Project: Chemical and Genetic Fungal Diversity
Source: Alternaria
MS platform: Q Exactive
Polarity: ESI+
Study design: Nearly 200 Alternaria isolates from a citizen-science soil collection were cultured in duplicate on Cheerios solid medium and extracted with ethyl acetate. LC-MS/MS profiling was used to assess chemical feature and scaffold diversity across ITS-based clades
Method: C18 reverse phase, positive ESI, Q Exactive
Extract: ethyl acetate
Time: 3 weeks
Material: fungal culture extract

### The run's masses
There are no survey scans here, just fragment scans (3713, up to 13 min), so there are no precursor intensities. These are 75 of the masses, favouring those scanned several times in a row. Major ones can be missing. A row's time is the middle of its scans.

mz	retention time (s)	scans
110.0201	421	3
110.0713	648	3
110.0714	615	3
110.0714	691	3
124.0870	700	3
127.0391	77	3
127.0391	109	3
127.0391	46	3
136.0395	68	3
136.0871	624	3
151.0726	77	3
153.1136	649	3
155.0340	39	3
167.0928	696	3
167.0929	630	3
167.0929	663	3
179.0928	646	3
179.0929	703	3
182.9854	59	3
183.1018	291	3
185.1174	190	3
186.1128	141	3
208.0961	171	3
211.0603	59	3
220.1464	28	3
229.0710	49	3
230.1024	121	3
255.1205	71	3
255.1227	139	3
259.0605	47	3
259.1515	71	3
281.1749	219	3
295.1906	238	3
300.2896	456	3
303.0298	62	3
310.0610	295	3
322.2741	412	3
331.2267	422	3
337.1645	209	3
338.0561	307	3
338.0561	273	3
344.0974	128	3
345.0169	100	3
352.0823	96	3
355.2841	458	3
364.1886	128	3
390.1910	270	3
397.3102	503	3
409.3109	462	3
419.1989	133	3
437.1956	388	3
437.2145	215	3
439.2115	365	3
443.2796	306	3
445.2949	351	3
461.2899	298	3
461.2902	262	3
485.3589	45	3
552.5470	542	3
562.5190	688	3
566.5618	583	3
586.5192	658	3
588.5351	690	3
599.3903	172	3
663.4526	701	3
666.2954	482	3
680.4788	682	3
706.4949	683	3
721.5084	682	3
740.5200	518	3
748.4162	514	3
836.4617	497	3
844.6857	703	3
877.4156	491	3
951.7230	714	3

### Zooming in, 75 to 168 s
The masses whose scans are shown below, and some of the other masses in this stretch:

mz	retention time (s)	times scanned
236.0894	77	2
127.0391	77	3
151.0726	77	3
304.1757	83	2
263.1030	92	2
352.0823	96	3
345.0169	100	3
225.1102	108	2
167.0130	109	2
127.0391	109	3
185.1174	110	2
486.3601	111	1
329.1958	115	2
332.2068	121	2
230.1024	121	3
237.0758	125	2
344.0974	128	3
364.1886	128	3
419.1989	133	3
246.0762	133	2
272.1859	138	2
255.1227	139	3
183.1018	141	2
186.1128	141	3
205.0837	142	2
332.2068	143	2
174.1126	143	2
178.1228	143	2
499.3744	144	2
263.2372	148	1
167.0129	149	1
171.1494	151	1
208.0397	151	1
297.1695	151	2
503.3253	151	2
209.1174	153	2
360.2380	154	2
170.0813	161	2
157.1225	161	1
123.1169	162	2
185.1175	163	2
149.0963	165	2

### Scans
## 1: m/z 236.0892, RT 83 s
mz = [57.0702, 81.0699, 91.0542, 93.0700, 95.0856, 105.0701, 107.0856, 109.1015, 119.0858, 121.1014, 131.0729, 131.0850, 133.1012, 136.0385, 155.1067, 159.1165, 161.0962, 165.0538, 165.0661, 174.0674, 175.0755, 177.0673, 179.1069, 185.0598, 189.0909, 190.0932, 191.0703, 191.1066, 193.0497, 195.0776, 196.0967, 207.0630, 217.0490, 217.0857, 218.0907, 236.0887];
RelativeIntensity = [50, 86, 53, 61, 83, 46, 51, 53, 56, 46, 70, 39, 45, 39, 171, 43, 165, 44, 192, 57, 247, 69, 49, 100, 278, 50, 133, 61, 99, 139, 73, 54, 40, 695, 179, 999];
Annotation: Composition C10H15NNaO4+; not identified further. This ion alone may not settle the call. Some main peaks are unassigned, so the spectrum may be mixed.

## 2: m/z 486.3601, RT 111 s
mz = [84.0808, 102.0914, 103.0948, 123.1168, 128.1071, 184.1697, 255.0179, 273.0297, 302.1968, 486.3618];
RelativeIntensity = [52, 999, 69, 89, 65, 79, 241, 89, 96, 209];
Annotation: By mass alone: 128.1071 C7H14NO+, 123.1168 C9H15+, 102.0914 C5H12NO+, 84.0808 C5H10N+. Formula candidates: C27H52NO4S+ 0.09. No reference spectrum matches.

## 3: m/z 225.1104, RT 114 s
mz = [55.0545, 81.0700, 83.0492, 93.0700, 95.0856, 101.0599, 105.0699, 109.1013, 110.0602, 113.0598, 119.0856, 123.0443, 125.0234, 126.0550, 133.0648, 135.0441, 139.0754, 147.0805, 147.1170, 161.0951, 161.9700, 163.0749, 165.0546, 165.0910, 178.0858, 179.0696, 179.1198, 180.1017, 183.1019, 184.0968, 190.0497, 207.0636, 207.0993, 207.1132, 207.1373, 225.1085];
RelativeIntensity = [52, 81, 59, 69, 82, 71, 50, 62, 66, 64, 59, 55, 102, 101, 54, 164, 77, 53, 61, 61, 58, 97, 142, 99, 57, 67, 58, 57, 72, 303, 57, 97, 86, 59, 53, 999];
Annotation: C10H18NaO4+; most likely C10H18O4 as [M+Na]+. No structure assigned.

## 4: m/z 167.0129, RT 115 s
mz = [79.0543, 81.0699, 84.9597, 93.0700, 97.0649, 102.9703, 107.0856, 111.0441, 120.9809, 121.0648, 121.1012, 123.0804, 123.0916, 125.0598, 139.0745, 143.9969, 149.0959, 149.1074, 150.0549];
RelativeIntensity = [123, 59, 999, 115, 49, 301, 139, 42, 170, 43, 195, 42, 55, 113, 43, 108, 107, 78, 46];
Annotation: Likely calcium adduct ion: CaC5H7N2O2+. A better scan would help confirm this.

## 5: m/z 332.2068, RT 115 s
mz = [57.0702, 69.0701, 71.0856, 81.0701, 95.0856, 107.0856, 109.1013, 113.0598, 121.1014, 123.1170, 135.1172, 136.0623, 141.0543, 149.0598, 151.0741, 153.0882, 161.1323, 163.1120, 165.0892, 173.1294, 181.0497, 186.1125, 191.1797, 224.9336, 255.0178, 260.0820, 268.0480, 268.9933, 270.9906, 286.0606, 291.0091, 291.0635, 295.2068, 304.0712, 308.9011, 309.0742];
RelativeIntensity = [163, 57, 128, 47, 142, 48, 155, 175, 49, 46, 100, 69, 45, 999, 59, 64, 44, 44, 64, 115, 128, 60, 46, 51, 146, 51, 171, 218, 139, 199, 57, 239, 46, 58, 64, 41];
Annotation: Tentative composition C16H30NO6+. A better scan would help confirm this.
Peaks: 191.1797: C14H23+ (loss of C2H7NO6); 186.1125: C9H16NO3+ (loss of C7H14O3); 181.0497: C9H9O4+; 163.1120: C11H15O+; 161.1323: C12H17+; 149.0598: C9H9O2+; 141.0543: C7H9O3+ (loss of C9H21NO3); 135.1172: C10H15+ (loss of C6H15NO6); 123.1170: C9H15+; 113.0598: C6H9O2+; 109.1013: C8H13+; 107.0856: C8H11+; 95.0856: C7H11+; 81.0701: C6H9+; 71.0856: C5H11+; 69.0701: C5H9+; 57.0702: C4H9+

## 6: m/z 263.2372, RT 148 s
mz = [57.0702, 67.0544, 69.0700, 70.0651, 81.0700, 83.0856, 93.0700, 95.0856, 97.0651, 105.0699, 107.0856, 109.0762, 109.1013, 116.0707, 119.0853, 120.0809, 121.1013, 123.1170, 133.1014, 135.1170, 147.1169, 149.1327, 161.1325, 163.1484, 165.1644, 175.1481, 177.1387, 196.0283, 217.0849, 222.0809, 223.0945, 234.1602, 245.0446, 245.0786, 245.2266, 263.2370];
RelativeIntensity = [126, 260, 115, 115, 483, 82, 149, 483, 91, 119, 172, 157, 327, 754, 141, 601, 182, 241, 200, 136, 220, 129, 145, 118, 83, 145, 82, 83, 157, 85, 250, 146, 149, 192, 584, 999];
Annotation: Neutral losses: H2O to 245.2266. By mass alone: 165.1644 C12H21+, 163.1484 C12H19+, 161.1325 C12H17+, 149.1327 C11H17+, 147.1169 C11H15+, 135.1170 C10H15+, 133.1014 C10H13+, 123.1170 C9H15+, 119.0853 C9H11+, 109.1013 C8H13+, 107.0856 C8H11+, 105.0699 C8H9+, 97.0651 C6H9O+, 95.0856 C7H11+, 93.0700 C7H9+, 83.0856 C6H11+, 81.0700 C6H9+, 69.0700 C5H9+, 67.0544 C5H7+, 57.0702 C4H9+. No confident formula. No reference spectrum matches.

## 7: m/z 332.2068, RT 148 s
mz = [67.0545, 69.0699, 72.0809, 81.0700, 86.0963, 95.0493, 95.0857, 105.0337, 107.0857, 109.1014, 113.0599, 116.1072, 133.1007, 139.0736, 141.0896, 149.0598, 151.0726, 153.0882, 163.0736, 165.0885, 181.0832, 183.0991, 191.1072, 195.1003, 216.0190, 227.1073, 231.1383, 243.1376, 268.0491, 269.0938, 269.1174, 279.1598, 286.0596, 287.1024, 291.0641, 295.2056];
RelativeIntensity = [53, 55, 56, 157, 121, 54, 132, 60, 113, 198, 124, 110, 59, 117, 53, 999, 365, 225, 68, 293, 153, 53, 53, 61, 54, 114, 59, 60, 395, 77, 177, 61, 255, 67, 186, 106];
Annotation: Tentative composition C16H30NO6+. A better scan would help confirm this.

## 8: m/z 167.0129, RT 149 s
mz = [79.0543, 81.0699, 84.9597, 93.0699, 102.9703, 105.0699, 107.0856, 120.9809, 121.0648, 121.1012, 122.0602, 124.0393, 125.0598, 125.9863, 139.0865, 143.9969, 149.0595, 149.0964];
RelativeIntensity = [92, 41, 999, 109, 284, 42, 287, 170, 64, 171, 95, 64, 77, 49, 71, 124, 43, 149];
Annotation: Likely inorganic or metal-containing ion. A better scan would help confirm this.

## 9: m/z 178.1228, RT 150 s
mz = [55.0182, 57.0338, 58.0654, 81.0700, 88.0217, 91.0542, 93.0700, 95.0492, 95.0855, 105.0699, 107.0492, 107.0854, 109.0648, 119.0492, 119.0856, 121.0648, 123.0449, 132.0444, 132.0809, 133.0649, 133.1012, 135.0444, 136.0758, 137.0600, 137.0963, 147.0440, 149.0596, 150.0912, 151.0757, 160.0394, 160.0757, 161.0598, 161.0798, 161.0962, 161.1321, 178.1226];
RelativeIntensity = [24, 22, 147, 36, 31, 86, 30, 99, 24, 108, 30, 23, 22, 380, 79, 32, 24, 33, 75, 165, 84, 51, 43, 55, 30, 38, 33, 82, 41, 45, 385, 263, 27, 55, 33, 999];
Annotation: Composition C11H16NO+; not identified further.
Chance of each structure for C11H16NO [M]+: (2-formylphenyl)methyl-trimethylazanium, C[N+](C)(C)Cc1ccccc1C=O, p=0.25; trimethyl(phenacyl)azanium, C[N+](C)(C)CC(=O)c1ccccc1, p=0.04; (3-formylphenyl)methyl-trimethylazanium, C[N+](C)(C)Cc1cccc(C=O)c1, p=0.03; not listed, p=0.68
Peaks: 178.1226: precursor; 161.0962: C11H13O+ (loss of NH3); 150.0912: C9H12NO+ (loss of C2H4); 137.0963: C9H13O+ (loss of C2H3N); 136.0758: C8H10NO+ (loss of C3H6); 133.1012: C10H13+ (loss of CH3NO); 133.0649: C9H9O+ (loss of C2H7N); 132.0809: C9H10N+ (loss of C2H6O); 121.0648: C8H9O+ (loss of C3H7N); 119.0856: C9H11+ (loss of C2H5NO); 119.0492: C8H7O+ (loss of C3H9N); 109.0648: C7H9O+ (loss of C4H7N); 107.0854: C8H11+ (loss of C3H5NO); 107.0492: C7H7O+ (loss of C4H9N); 105.0699: C8H9+ (loss of C3H7NO); 95.0855: C7H11+ (loss of C4H5NO); 95.0492: C6H7O+ (loss of C5H9N); 93.0700: C7H9+ (loss of C4H7NO); 91.0542: C7H7+ (loss of C4H9NO); 81.0700: C6H9+ (loss of C5H7NO); 58.0654: C3H8N+ (loss of C8H8O); 57.0338: C3H5O+ (loss of C8H11N); 55.0182: C3H3O+ (loss of C8H13N)

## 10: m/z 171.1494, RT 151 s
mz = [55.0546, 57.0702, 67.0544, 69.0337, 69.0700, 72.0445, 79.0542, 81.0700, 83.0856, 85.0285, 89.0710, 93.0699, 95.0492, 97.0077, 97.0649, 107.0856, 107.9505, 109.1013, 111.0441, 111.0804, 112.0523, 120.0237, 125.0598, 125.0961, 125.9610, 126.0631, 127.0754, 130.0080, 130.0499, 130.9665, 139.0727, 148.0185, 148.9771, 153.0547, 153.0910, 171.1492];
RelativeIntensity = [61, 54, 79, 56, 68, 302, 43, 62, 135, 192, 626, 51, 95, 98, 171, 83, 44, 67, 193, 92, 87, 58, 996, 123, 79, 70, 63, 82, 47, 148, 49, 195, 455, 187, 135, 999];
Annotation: Composition C9H19N2O+; not identified further. A better scan would help confirm this.

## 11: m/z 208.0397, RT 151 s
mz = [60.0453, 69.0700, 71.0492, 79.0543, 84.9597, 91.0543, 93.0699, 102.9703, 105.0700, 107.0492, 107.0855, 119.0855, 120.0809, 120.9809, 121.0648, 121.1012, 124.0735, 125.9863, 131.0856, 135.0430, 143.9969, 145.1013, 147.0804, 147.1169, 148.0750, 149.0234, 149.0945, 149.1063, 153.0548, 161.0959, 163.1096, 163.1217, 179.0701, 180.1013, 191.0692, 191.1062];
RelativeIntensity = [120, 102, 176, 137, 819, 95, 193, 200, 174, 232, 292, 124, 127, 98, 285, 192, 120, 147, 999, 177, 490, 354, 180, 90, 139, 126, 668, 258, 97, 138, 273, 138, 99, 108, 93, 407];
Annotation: Likely calcium adduct ion: CaC7H10N3O2+. A better scan would help confirm this.

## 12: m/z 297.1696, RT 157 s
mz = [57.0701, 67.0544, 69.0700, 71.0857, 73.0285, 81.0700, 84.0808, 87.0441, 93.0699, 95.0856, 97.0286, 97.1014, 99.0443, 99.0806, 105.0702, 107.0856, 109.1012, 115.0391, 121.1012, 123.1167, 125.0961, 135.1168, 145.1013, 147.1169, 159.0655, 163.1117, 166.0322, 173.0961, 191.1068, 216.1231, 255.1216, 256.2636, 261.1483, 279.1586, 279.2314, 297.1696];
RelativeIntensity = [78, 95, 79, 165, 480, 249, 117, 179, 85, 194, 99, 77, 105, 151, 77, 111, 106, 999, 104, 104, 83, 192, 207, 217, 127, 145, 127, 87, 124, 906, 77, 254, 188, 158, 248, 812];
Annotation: Neutral losses: H2O to 279.1586, 2 H2O to 261.1483, C6H10O5 to 135.1168. By mass alone: 163.1117 C11H15O+, 159.0655 C7H11O4+, 147.1169 C11H15+, 145.1013 C11H13+, 135.1168 C10H15+, 125.0961 C8H13O+, 123.1167 C9H15+, 115.0391 C5H7O3+, 109.1012 C8H13+, 107.0856 C8H11+, 105.0702 C8H9+, 99.0806 C6H11O+, 99.0443 C5H7O2+, 97.1014 C7H13+, 97.0286 C5H5O2+, 95.0856 C7H11+, 93.0699 C7H9+, 87.0441 C4H7O2+, 84.0808 C5H10N+, 81.0700 C6H9+, 73.0285 C3H5O2+, 71.0857 C5H11+, 69.0700 C5H9+, 67.0544 C5H7+, 57.0701 C4H9+. No confident formula. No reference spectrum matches.

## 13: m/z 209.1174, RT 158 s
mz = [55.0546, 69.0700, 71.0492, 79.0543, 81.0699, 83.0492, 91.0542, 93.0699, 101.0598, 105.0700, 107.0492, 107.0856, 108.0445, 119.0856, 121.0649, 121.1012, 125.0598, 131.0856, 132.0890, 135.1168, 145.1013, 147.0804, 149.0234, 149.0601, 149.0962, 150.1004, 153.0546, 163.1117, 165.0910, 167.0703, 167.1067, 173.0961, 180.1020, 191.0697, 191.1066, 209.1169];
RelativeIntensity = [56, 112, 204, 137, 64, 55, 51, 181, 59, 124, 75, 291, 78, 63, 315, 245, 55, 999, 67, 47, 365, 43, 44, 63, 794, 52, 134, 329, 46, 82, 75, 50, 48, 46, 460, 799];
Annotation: [M+H-H2O]+ of C12H18O4; a weak lead is 12-hydroxyjasmonic acid, O=C(O)CC1CCC(=O)C1CC=CCCO or something close to it.
Chance of each structure for C12H18O4 [M+H-H2O]+: 12-hydroxyjasmonic acid, O=C(O)CC1CCC(=O)C1CC=CCCO, p=0.23; 4'-hydroxyjasmonic acid, CC(O)C=CCC1C(=O)CCC1CC(=O)O, p=0.06; not listed, p=0.71
Peaks: 209.1169: precursor; 191.1066: C12H15O2+ (loss of H2O); 173.0961: C12H13O+ (loss of 2 H2O); 167.1067: C10H15O2+ (loss of C2H2O); 167.0703: C9H11O3+ (loss of C3H6); 165.0910: C10H13O2+ (loss of C2H4O); 163.1117: C11H15O+ (loss of CH2O2); 153.0546: C8H9O3+ (loss of C4H8); 149.0962: C10H13O+ (loss of C2H4O2); 149.0601: C9H9O2+ (loss of C3H8O); 147.0804: C10H11O+ (loss of C2H6O2); 145.1013: C11H13+ (loss of CH2O2 + H2O); 135.1168: C10H15+ (loss of C2H2O3); 131.0856: C10H11+ (loss of C2H6O3); 125.0598: C7H9O2+ (loss of C5H8O); 121.0649: C8H9O+ (loss of C4H8O2); 119.0856: C9H11+ (loss of C3H6O3); 107.0856: C8H11+ (loss of C4H6O3); 107.0492: C7H7O+ (loss of C5H10O2); 105.0700: C8H9+ (loss of C4H8O3); 101.0598: C5H9O2+ (loss of C7H8O); 93.0699: C7H9+ (loss of C5H8O3); 91.0542: C7H7+ (loss of C5H10O3); 83.0492: C5H7O+ (loss of C7H10O2); 81.0699: C6H9+ (loss of C6H8O3); 79.0543: C6H7+ (loss of C6H10O3); 71.0492: C4H7O+ (loss of C8H10O2); 69.0700: C5H9+ (loss of C7H8O3); 55.0546: C4H7+ (loss of C8H10O3)

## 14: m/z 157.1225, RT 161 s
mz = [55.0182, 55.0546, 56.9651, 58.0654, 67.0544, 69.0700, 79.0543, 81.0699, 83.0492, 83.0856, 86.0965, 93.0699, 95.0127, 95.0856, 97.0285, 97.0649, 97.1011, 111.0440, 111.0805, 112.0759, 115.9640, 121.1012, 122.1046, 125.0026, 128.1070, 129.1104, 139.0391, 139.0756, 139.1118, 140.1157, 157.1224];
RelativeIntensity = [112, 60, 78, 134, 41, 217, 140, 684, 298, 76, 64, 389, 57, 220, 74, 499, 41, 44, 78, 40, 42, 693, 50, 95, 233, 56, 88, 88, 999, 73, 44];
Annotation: C9H17O2+; most likely C9H16O2 as [M+H]+. No structure assigned.
Chance of each structure for C9H16O2 [M+H]+: Delta-nonalactone, CCCCC1CCCC(=O)O1, p=0.06; 4-(2-hydroxypropan-2-yl)cyclohexan-1-one, CC(C)(O)C1CCC(=O)CC1, p=0.04; not listed, p=0.90
Peaks: 157.1224: precursor; 139.1118: C9H15O+ (loss of H2O); 111.0805: C7H11O+ (loss of C2H6O); 97.1011: C7H13+ (loss of C2H4O2); 97.0649: C6H9O+ (loss of C3H8O); 95.0856: C7H11+ (loss of C2H6O2); 93.0699: C7H9+; 83.0856: C6H11+ (loss of C3H6O2); 83.0492: C5H7O+ (loss of C4H10O); 81.0699: C6H9+ (loss of C3H8O2); 79.0543: C6H7+; 69.0700: C5H9+ (loss of C4H8O2); 67.0544: C5H7+ (loss of C4H10O2); 55.0546: C4H7+ (loss of C5H10O2); 55.0182: C3H3O+ (loss of C6H14O)

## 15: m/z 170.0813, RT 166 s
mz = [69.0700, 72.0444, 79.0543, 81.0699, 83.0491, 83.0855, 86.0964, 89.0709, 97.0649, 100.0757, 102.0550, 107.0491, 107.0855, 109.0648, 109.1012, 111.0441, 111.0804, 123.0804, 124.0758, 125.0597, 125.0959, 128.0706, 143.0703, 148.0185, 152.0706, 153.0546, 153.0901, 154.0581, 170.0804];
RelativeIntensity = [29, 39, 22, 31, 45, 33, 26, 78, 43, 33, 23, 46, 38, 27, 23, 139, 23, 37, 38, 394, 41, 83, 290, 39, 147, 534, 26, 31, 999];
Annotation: Composition C8H12NO3+; not identified further.
Peaks: 170.0804: precursor; 153.0546: C8H9O3+ (loss of NH3); 152.0706: C8H10NO2+ (loss of H2O); 143.0703: C7H11O3+ (loss of HCN); 128.0706: C6H10NO2+ (loss of C2H2O); 125.0597: C7H9O2+ (loss of CH3NO); 124.0758: C7H10NO+ (loss of CH2O2); 111.0804: C7H11O+ (loss of CHNO2); 111.0441: C6H7O2+ (loss of C2H5NO); 109.0648: C7H9O+ (loss of CH3NO2); 107.0491: C7H7O+ (loss of CH5NO2); 102.0550: C4H8NO2+ (loss of C4H4O); 100.0757: C5H10NO+ (loss of C3H2O2); 97.0649: C6H9O+ (loss of C2H3NO2); 86.0964: C5H12N+ (loss of C3O3); 83.0855: C6H11+ (loss of C2HNO3); 83.0491: C5H7O+ (loss of C3H5NO2); 81.0699: C6H9+ (loss of C2H3NO3); 79.0543: C6H7+ (loss of C2H5NO3); 72.0444: C3H6NO+ (loss of C5H6O2); 69.0700: C5H9+ (loss of C3H3NO3)

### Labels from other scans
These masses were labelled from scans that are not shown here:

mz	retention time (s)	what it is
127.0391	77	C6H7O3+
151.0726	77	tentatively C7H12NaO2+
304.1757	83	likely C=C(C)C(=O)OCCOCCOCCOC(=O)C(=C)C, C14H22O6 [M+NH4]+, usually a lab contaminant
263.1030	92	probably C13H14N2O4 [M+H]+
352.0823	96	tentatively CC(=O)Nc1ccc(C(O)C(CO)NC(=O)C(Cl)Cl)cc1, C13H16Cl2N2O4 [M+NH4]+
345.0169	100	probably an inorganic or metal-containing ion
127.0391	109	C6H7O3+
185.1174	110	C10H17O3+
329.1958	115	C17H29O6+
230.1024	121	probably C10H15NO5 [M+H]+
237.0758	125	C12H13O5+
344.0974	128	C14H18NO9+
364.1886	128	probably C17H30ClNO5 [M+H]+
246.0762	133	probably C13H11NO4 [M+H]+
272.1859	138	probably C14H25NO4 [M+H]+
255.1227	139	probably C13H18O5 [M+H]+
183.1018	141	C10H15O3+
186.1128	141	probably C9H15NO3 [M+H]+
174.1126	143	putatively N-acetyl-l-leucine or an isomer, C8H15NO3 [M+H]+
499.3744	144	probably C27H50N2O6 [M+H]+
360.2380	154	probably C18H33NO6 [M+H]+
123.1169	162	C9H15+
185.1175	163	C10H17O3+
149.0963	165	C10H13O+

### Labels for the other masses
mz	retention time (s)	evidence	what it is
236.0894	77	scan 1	probably C10H15NNaO4+ (the spectrum may be mixed)
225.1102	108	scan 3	probably C10H18O4 [M+Na]+
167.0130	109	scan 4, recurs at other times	probably a calcium adduct ion (perhaps background, or a peak's tail)
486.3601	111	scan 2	unassigned
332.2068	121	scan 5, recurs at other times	tentatively C16H30NO6+ (perhaps background, or a peak's tail)
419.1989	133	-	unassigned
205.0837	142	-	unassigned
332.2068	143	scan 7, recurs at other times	tentatively C16H30NO6+ (perhaps background, or a peak's tail)
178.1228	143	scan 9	C11H16NO+
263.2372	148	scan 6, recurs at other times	unassigned (perhaps background, or a peak's tail)
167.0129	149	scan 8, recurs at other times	probably an inorganic or metal-containing ion (perhaps background, or a peak's tail)
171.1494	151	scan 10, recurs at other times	probably C9H19N2O+ (perhaps background, or a peak's tail)
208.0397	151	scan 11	probably a calcium adduct ion
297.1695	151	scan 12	unassigned
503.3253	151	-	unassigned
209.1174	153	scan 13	tentatively 12-hydroxyjasmonic acid or an isomer, C12H18O4 [M+H-H2O]+
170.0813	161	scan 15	C8H12NO3+
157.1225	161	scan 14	probably C9H16O2 [M+H]+